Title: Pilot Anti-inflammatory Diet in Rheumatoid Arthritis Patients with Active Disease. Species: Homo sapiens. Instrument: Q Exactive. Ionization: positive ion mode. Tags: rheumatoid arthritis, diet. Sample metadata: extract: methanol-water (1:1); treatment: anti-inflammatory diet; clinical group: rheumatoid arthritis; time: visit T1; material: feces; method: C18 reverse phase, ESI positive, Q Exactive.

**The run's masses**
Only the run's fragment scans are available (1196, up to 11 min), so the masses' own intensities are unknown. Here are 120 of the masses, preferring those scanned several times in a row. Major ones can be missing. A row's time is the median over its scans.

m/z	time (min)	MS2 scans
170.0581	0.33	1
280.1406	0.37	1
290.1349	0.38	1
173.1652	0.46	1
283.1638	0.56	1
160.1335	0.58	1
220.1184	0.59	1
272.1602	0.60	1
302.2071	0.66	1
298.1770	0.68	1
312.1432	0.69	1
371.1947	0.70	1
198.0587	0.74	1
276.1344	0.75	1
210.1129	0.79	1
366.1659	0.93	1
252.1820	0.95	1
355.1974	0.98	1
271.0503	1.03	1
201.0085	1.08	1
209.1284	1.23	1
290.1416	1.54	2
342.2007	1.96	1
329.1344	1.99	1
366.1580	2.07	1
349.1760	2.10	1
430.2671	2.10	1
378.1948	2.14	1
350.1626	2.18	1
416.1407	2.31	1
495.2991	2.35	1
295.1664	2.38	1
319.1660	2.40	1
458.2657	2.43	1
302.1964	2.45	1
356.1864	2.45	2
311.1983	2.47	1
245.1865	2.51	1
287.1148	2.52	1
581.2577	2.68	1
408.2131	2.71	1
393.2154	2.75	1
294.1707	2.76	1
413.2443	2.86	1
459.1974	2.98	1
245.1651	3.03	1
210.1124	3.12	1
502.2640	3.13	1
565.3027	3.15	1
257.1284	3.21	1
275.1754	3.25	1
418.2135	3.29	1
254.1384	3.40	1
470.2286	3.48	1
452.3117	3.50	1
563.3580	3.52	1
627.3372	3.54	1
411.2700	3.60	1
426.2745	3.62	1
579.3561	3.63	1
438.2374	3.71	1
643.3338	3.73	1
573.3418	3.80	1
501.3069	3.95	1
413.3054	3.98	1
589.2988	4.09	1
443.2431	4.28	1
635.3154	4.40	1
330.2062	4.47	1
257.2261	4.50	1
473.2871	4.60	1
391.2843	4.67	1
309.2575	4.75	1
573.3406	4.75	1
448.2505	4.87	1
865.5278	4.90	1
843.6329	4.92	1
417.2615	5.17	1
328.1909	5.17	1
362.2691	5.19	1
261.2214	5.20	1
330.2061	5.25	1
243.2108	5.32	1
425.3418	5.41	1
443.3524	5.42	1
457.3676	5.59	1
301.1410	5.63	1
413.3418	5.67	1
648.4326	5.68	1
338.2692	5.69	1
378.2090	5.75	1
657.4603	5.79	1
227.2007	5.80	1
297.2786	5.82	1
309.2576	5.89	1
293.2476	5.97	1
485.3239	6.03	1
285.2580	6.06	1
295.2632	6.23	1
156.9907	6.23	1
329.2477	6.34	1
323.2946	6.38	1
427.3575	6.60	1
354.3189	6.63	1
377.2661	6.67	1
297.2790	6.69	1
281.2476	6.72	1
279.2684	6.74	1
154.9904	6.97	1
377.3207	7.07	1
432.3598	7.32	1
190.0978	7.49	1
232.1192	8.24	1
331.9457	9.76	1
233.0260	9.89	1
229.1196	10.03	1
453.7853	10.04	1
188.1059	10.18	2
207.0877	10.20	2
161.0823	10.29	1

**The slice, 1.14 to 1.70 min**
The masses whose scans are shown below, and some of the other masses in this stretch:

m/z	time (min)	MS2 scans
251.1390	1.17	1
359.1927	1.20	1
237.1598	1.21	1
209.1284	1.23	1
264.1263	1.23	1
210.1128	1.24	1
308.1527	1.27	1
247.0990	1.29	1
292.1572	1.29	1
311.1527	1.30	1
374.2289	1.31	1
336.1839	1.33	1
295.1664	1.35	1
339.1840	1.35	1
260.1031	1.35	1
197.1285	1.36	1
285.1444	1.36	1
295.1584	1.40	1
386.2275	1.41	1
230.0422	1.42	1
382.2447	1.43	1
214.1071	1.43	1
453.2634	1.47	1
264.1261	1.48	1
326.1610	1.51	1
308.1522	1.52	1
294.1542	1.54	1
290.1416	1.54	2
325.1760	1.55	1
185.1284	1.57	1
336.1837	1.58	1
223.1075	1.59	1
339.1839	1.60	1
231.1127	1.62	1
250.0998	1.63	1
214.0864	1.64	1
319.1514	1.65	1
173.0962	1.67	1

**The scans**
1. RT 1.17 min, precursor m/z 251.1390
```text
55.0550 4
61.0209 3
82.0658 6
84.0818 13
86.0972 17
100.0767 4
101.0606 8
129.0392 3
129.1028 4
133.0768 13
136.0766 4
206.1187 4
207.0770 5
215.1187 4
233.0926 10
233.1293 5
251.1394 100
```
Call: Ion formula probably C13H19N2O3+. Estimated probability 0.86.
Peak formulas, by exact mass:
251.1394: precursor
233.1293: C13H17N2O2+ loss of H2O
215.1187: C13H15N2O+ loss of 2 H2O
207.0770: C10H11N2O3+ loss of C3H8
206.1187: C12H16NO2+ loss of CH3NO
136.0766: C8H10NO+
133.0768: C8H9N2+
129.1028: C6H13N2O+
101.0606: C5H9O2+
100.0767: C5H10NO+
86.0972: C5H12N+
84.0818: C5H10N+
82.0658: C5H8N+
55.0550: C4H7+

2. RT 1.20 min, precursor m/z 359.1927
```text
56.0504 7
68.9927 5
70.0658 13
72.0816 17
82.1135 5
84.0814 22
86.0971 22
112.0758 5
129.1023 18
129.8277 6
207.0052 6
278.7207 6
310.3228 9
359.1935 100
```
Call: Ion formula probably C15H27N4O6+. Estimated probability 0.71.
Peak formulas, by exact mass:
359.1935: precursor
129.1023: C6H13N2O+
112.0758: C6H10NO+
86.0971: C5H12N+
84.0814: C5H10N+
72.0816: C4H10N+
70.0658: C4H8N+
56.0504: C3H6N+

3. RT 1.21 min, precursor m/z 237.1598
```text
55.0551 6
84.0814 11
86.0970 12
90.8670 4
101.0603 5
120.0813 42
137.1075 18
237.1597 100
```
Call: The ion is C13H21N2O2+. Estimated probability 0.98.
Peak formulas, by exact mass:
237.1597: precursor
137.1075: C8H13N2+
120.0813: C8H10N+
101.0603: C5H9O2+
86.0970: C5H12N+
84.0814: C5H10N+
55.0551: C4H7+

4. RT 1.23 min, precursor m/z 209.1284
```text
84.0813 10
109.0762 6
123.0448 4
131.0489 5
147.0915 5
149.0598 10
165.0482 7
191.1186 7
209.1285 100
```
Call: The ion is C11H17N2O2+. Estimated probability 0.94.
Peak formulas, by exact mass:
209.1285: precursor
191.1186: C11H15N2O+ loss of H2O
149.0598: C9H9O2+ loss of C2H8N2
147.0915: C9H11N2+ loss of C2H6O2
131.0489: C9H7O+
123.0448: C7H7O2+ loss of C4H10N2
109.0762: C6H9N2+
84.0813: C5H10N+

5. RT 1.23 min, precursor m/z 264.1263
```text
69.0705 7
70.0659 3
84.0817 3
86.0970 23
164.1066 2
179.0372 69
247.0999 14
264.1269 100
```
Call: Likely Didesethyl Chloroquine, CC(CCCN)Nc1ccnc2cc(Cl)ccc12 (C14H18ClN3, [M+H]+). Estimated probability 0.84. Class: Quinolines and derivatives.
Structure candidates for C14H18ClN3 [M+H]+, most likely first:
Didesethyl Chloroquine, CC(CCCN)Nc1ccnc2cc(Cl)ccc12, p=0.84
none of these, p=0.16
Peak formulas, by exact mass:
264.1269: precursor
247.0999: C14H16ClN2+ loss of NH3
179.0372: C9H8ClN2+ (*Nc1ccnc2cc(Cl)ccc12)
86.0970: C5H12N+ (*C(C)CCCN)
84.0817: C5H10N+
70.0659: C4H8N+
69.0705: C5H9+

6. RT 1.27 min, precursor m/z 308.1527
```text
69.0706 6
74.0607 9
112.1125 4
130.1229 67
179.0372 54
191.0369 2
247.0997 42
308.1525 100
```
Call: Putatively Cletoquine (C16H22ClN3O, [M+H]+): c1cc2c(NC(C)CCCNCCO)ccnc2cc1Cl.
Peak formulas, by exact mass:
308.1525: precursor
247.0997: C14H16ClN2+ (*CCCC(C)Nc1ccnc2cc(Cl)ccc12)
191.0369: C10H8ClN2+
179.0372: C9H8ClN2+ (*Nc1ccnc2cc(Cl)ccc12)
130.1229: C7H16NO+ (*C(C)CCCNCCO)
112.1125: C7H14N+
74.0607: C3H8NO+
69.0706: C5H9+

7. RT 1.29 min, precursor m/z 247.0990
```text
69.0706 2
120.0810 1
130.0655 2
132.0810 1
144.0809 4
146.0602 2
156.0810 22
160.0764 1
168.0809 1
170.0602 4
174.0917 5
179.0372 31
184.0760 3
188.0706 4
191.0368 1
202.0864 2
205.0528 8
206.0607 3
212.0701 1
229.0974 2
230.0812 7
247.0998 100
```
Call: Appears at about the same time as scan 5, and together they fit one molecule, C14H18ClN3, as [M+H]+ there and [M+H-NH3]+ here. Without that clue: Probably not a sample metabolite as such: calcium adduct ion, CaC11H17N3O+. Estimated probability 0.59.

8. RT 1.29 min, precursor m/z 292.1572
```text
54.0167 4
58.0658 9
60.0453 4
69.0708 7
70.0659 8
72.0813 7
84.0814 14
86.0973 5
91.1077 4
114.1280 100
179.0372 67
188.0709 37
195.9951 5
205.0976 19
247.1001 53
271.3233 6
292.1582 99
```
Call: Likely Desethylchloroquine, CCNCCCC(C)Nc1ccnc2cc(Cl)ccc12 (C16H22ClN3, [M+H]+). Estimated probability 0.75. Class: Quinolines and derivatives.
Structure candidates for C16H22ClN3 [M+H]+, most likely first:
Desethylchloroquine, CCNCCCC(C)Nc1ccnc2cc(Cl)ccc12, p=0.75
CC(CCCN(C)C)Nc1ccnc2cc(Cl)ccc12, p=0.03
none of these, p=0.22
Peak formulas, by exact mass:
292.1582: precursor
247.1001: C14H16ClN2+ loss of C2H7N
179.0372: C9H8ClN2+ (*Nc1ccnc2cc(Cl)ccc12)
114.1280: C7H16N+ (*C(C)CCCNCC)
86.0973: C5H12N+ (*CCCNCC)
84.0814: C5H10N+
72.0813: C4H10N+ (*CCNCC)
70.0659: C4H8N+
69.0708: C5H9+
58.0658: C3H8N+

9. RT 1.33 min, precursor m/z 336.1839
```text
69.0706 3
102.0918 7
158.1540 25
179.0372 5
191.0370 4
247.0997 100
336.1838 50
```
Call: Neutral formula C18H26ClN3O ([M+H]+); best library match Hydroxychloroquine, SMILES CCN(CCO)CCCC(C)Nc1ccnc2cc(Cl)ccc12. Compound class: Organoheterocyclic compounds / Quinolines and derivatives.
Peak formulas, by exact mass:
336.1838: precursor
247.0997: C14H16ClN2+ (*CCCC(C)Nc1ccnc2cc(Cl)ccc12)
191.0370: C10H8ClN2+
179.0372: C9H8ClN2+ (*Nc1ccnc2cc(Cl)ccc12)
158.1540: C9H20NO+ (*C(C)CCCN(CC)CCO)
102.0918: C5H12NO+ (*CN(CC)CCO)
69.0706: C5H9+

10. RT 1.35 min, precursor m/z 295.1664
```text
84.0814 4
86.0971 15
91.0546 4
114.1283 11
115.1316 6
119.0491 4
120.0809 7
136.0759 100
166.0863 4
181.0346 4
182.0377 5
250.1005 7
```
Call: C15H22N2O4, [M+H]+: H-Tyr-Leu-OH or an isomer (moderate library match). CC(C)CC(NC(=O)C(N)Cc1ccc(O)cc1)C(=O)O The isomer H-Tyr-Ile-OH (CCC(C)C(NC(=O)C(N)Cc1ccc(O)cc1)C(=O)O) fits about as well. Class: Organic acids and derivatives > Carboxylic acids and derivatives.
Peak formulas, by exact mass:
166.0863: C9H12NO2+
136.0759: C8H10NO+
120.0809: C8H10N+
119.0491: C8H7O+
91.0546: C7H7+
86.0971: C5H12N+
84.0814: C5H10N+

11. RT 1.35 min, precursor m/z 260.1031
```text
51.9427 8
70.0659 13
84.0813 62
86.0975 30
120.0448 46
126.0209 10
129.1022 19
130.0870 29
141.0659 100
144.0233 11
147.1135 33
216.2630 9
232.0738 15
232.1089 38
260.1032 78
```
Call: C13H14N3O3+ fits the precursor's mass; [M+H]+ of C13H13N3O3. Structure not assigned.
Peak formulas, by exact mass:
260.1032: precursor
232.1089: C12H14N3O2+ loss of CO
141.0659: C6H9N2O2+
120.0448: C7H6NO+
84.0813: C5H10N+
70.0659: C4H8N+

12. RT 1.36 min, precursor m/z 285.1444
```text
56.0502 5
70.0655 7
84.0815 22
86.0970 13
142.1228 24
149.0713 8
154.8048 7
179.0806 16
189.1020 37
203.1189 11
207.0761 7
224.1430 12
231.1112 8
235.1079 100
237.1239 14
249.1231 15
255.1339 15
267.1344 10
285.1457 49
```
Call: Ion formula probably C13H21N2O5+. Estimated probability 0.82.
Peak formulas, by exact mass:
285.1457: precursor
267.1344: C13H19N2O4+ loss of H2O
255.1339: C12H19N2O4+ loss of CH2O
249.1231: C13H17N2O3+ loss of 2 H2O
237.1239: C12H17N2O3+ loss of CH4O2
235.1079: C12H15N2O3+
207.0761: C10H11N2O3+
203.1189: C12H15N2O+
189.1020: C11H13N2O+
149.0713: C8H9N2O+
142.1228: C8H16NO+
86.0970: C5H12N+
84.0815: C5H10N+
70.0655: C4H8N+
56.0502: C3H6N+

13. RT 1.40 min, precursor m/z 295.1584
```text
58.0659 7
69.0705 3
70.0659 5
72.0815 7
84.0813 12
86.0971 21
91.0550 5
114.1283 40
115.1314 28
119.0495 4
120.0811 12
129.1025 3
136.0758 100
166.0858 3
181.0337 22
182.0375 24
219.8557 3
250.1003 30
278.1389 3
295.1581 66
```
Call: Losses from the precursor: C2H7N to 250.1003. Fragments with one fitting formula: 136.0758 C8H10NO+, 120.0811 C8H10N+, 114.1283 C7H16N+, 86.0971 C5H12N+, 84.0813 C5H10N+, 72.0815 C4H10N+, 58.0659 C3H8N+. Often a marker: 136.0758 (tyrosine immonium), 86.0971 (leucine or isoleucine immonium); isomers are possible.

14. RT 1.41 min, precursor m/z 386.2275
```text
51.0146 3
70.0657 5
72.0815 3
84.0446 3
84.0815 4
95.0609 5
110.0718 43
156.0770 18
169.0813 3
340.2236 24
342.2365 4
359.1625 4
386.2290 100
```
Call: Ion formula probably C18H32N3O6+. Estimated probability 0.89. Class: Carboxylic acids and derivatives.
Peak formulas, by exact mass:
386.2290: precursor
340.2236: C17H30N3O4+ loss of CH2O2
156.0770: C6H10N3O2+
110.0718: C5H8N3+
95.0609: C5H7N2+
84.0815: C5H10N+
84.0446: C4H6NO+
72.0815: C4H10N+
70.0657: C4H8N+

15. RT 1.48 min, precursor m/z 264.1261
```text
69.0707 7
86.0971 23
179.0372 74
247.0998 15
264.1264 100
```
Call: Didesethyl Chloroquine, C14H18ClN3, [M+H]+, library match (level 2). SMILES CC(CCCN)Nc1ccnc2cc(Cl)ccc12. (Quinolines and derivatives).
Peak formulas, by exact mass:
264.1264: precursor
247.0998: C14H16ClN2+ loss of NH3
179.0372: C9H8ClN2+ (*Nc1ccnc2cc(Cl)ccc12)
86.0971: C5H12N+ (*C(C)CCCN)
69.0707: C5H9+

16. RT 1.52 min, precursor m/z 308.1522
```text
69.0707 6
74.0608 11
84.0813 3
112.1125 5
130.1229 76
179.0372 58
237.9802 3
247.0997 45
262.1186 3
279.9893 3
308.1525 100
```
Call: Neutral formula C16H22ClN3O ([M+H]+); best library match Cletoquine, SMILES CC(CCCNCCO)Nc1ccnc2cc(Cl)ccc12.
Peak formulas, by exact mass:
308.1525: precursor
247.0997: C14H16ClN2+ (*CCCC(C)Nc1ccnc2cc(Cl)ccc12)
179.0372: C9H8ClN2+ (*Nc1ccnc2cc(Cl)ccc12)
130.1229: C7H16NO+ (*C(C)CCCNCCO)
112.1125: C7H14N+
84.0813: C5H10N+
74.0608: C3H8NO+
69.0707: C5H9+

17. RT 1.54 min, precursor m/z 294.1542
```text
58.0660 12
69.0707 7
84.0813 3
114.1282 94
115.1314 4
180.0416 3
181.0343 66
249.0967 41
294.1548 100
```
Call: Losses from the precursor: C2H7N to 249.0967. Fragments with one fitting formula: 114.1282 C7H16N+, 69.0707 C5H9+.

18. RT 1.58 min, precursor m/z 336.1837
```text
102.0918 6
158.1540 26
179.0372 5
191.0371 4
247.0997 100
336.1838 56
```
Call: Neutral formula C18H26ClN3O ([M+H]+); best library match Hydroxychloroquine, SMILES CCN(CCO)CCCC(C)Nc1ccnc2cc(Cl)ccc12. Compound class: Organoheterocyclic compounds > Quinolines and derivatives.
Peak formulas, by exact mass:
336.1838: precursor
247.0997: C14H16ClN2+ (*CCCC(C)Nc1ccnc2cc(Cl)ccc12)
191.0371: C10H8ClN2+
179.0372: C9H8ClN2+ (*Nc1ccnc2cc(Cl)ccc12)
158.1540: C9H20NO+ (*C(C)CCCN(CC)CCO)
102.0918: C5H12NO+ (*CN(CC)CCO)

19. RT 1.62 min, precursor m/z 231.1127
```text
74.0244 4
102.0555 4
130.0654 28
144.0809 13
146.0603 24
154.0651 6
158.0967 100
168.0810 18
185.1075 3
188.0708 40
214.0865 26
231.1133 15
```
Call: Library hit: Tetrahydroharman-3-carboxylic acid; C13H14N2O2; [M+H]+; CC1NC(C(=O)O)Cc2c1[nH]c1ccccc21. Belongs to Alkaloids and derivatives > Harmala alkaloids.
Peak formulas, by exact mass:
231.1133: precursor
214.0865: C13H12NO2+ loss of NH3
188.0708: C11H10NO2+ loss of C2H5N
185.1075: C12H13N2+ loss of CH2O2
168.0810: C12H10N+ loss of CH5NO2
158.0967: C11H12N+ loss of C2H3NO2
154.0651: C11H8N+ loss of C2H7NO2
146.0603: C9H8NO+ loss of C4H7NO
144.0809: C10H10N+ loss of C3H5NO2
130.0654: C9H8N+ indolylmethyl (quinolinium)
102.0555: C4H8NO2+
74.0244: C2H4NO2+

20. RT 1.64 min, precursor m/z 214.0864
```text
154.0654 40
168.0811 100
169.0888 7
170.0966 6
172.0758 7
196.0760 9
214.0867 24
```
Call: Appears at about the same time as scan 19, and the two masses fit one molecule, C13H14N2O2, as [M+H]+ there and [M+H-NH3]+ here. So this ion is probably C13H12NO2+.
Peak formulas, by exact mass:
214.0867: precursor
196.0760: C13H10NO+ loss of H2O
172.0758: C11H10NO+ loss of C2H2O
170.0966: C12H12N+ loss of CO2
168.0811: C12H10N+ loss of CH2O2
154.0654: C11H8N+ loss of C2H4O2

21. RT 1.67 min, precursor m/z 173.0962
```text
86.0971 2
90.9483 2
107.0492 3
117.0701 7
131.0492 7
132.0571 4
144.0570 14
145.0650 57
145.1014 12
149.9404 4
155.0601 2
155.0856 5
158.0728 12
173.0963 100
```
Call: The ion is C12H13O+. Estimated probability 1.00.
Peak formulas, by exact mass:
173.0963: precursor
158.0728: C11H10O+•
155.0856: C12H11+ loss of H2O
145.1014: C11H13+ loss of CO
145.0650: C10H9O+ loss of C2H4
144.0570: C10H8O+•
131.0492: C9H7O+ loss of C3H6
117.0701: C9H9+ loss of C3H4O
107.0492: C7H7O+ loss of C5H6

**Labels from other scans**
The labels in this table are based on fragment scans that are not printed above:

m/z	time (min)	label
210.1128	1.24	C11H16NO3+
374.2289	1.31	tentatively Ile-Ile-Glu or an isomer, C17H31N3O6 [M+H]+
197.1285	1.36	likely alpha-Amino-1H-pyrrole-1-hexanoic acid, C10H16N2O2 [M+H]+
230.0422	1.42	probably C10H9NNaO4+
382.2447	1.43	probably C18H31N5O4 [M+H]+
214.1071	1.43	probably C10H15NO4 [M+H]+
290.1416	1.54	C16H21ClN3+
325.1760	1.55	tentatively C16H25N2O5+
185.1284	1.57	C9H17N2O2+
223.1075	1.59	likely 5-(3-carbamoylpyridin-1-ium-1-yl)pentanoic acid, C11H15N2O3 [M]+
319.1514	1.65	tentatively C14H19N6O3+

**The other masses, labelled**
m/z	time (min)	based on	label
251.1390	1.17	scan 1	tentatively C13H19N2O3+
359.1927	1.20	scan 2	tentatively C15H27N4O6+
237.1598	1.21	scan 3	C13H21N2O2+
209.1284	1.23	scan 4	C11H17N2O2+
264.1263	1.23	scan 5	likely Didesethyl Chloroquine, C14H18ClN3 [M+H]+
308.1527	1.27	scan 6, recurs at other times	putatively Cletoquine, C16H22ClN3O [M+H]+ (perhaps background, or a peak's tail)
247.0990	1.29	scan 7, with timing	probably [M+H-NH3]+ of the molecule that gives 264.1263 (likely Didesethyl Chloroquine)
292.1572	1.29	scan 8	likely Desethylchloroquine, C16H22ClN3 [M+H]+
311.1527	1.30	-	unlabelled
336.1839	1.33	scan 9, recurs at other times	putatively Hydroxychloroquine, C18H26ClN3O [M+H]+ (perhaps background, or a peak's tail)
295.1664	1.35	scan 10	tentatively H-Tyr-Leu-OH or an isomer, C15H22N2O4 [M+H]+
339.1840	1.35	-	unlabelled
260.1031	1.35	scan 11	probably C13H13N3O3 [M+H]+
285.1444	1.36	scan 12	tentatively C13H21N2O5+
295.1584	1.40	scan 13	unlabelled
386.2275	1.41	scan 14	tentatively C18H32N3O6+
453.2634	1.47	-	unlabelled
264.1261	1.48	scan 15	putatively Didesethyl Chloroquine, C14H18ClN3 [M+H]+
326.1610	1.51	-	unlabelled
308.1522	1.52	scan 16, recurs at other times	putatively Cletoquine, C16H22ClN3O [M+H]+ (perhaps background, or a peak's tail)
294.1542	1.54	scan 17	unlabelled
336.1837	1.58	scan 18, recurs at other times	putatively Hydroxychloroquine, C18H26ClN3O [M+H]+ (perhaps background, or a peak's tail)
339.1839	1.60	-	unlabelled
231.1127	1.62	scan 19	putatively Tetrahydroharman-3-carboxylic acid, C13H14N2O2 [M+H]+
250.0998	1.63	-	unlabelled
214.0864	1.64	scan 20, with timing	probably [M+H-NH3]+ of the molecule that gives 231.1127 (putatively Tetrahydroharman-3-carboxylic acid)
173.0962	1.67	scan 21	C12H13O+

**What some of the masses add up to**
- At 1.23 min, 2 masses probably come from one molecule, likely Didesethyl Chloroquine (C14H18ClN3): 264.1263 [M+H]+ and 247.0990 [M+H-NH3]+.
- At 1.62 min, 2 masses probably come from one molecule, putatively Tetrahydroharman-3-carboxylic acid (C13H14N2O2): 231.1127 [M+H]+ and 214.0864 [M+H-NH3]+.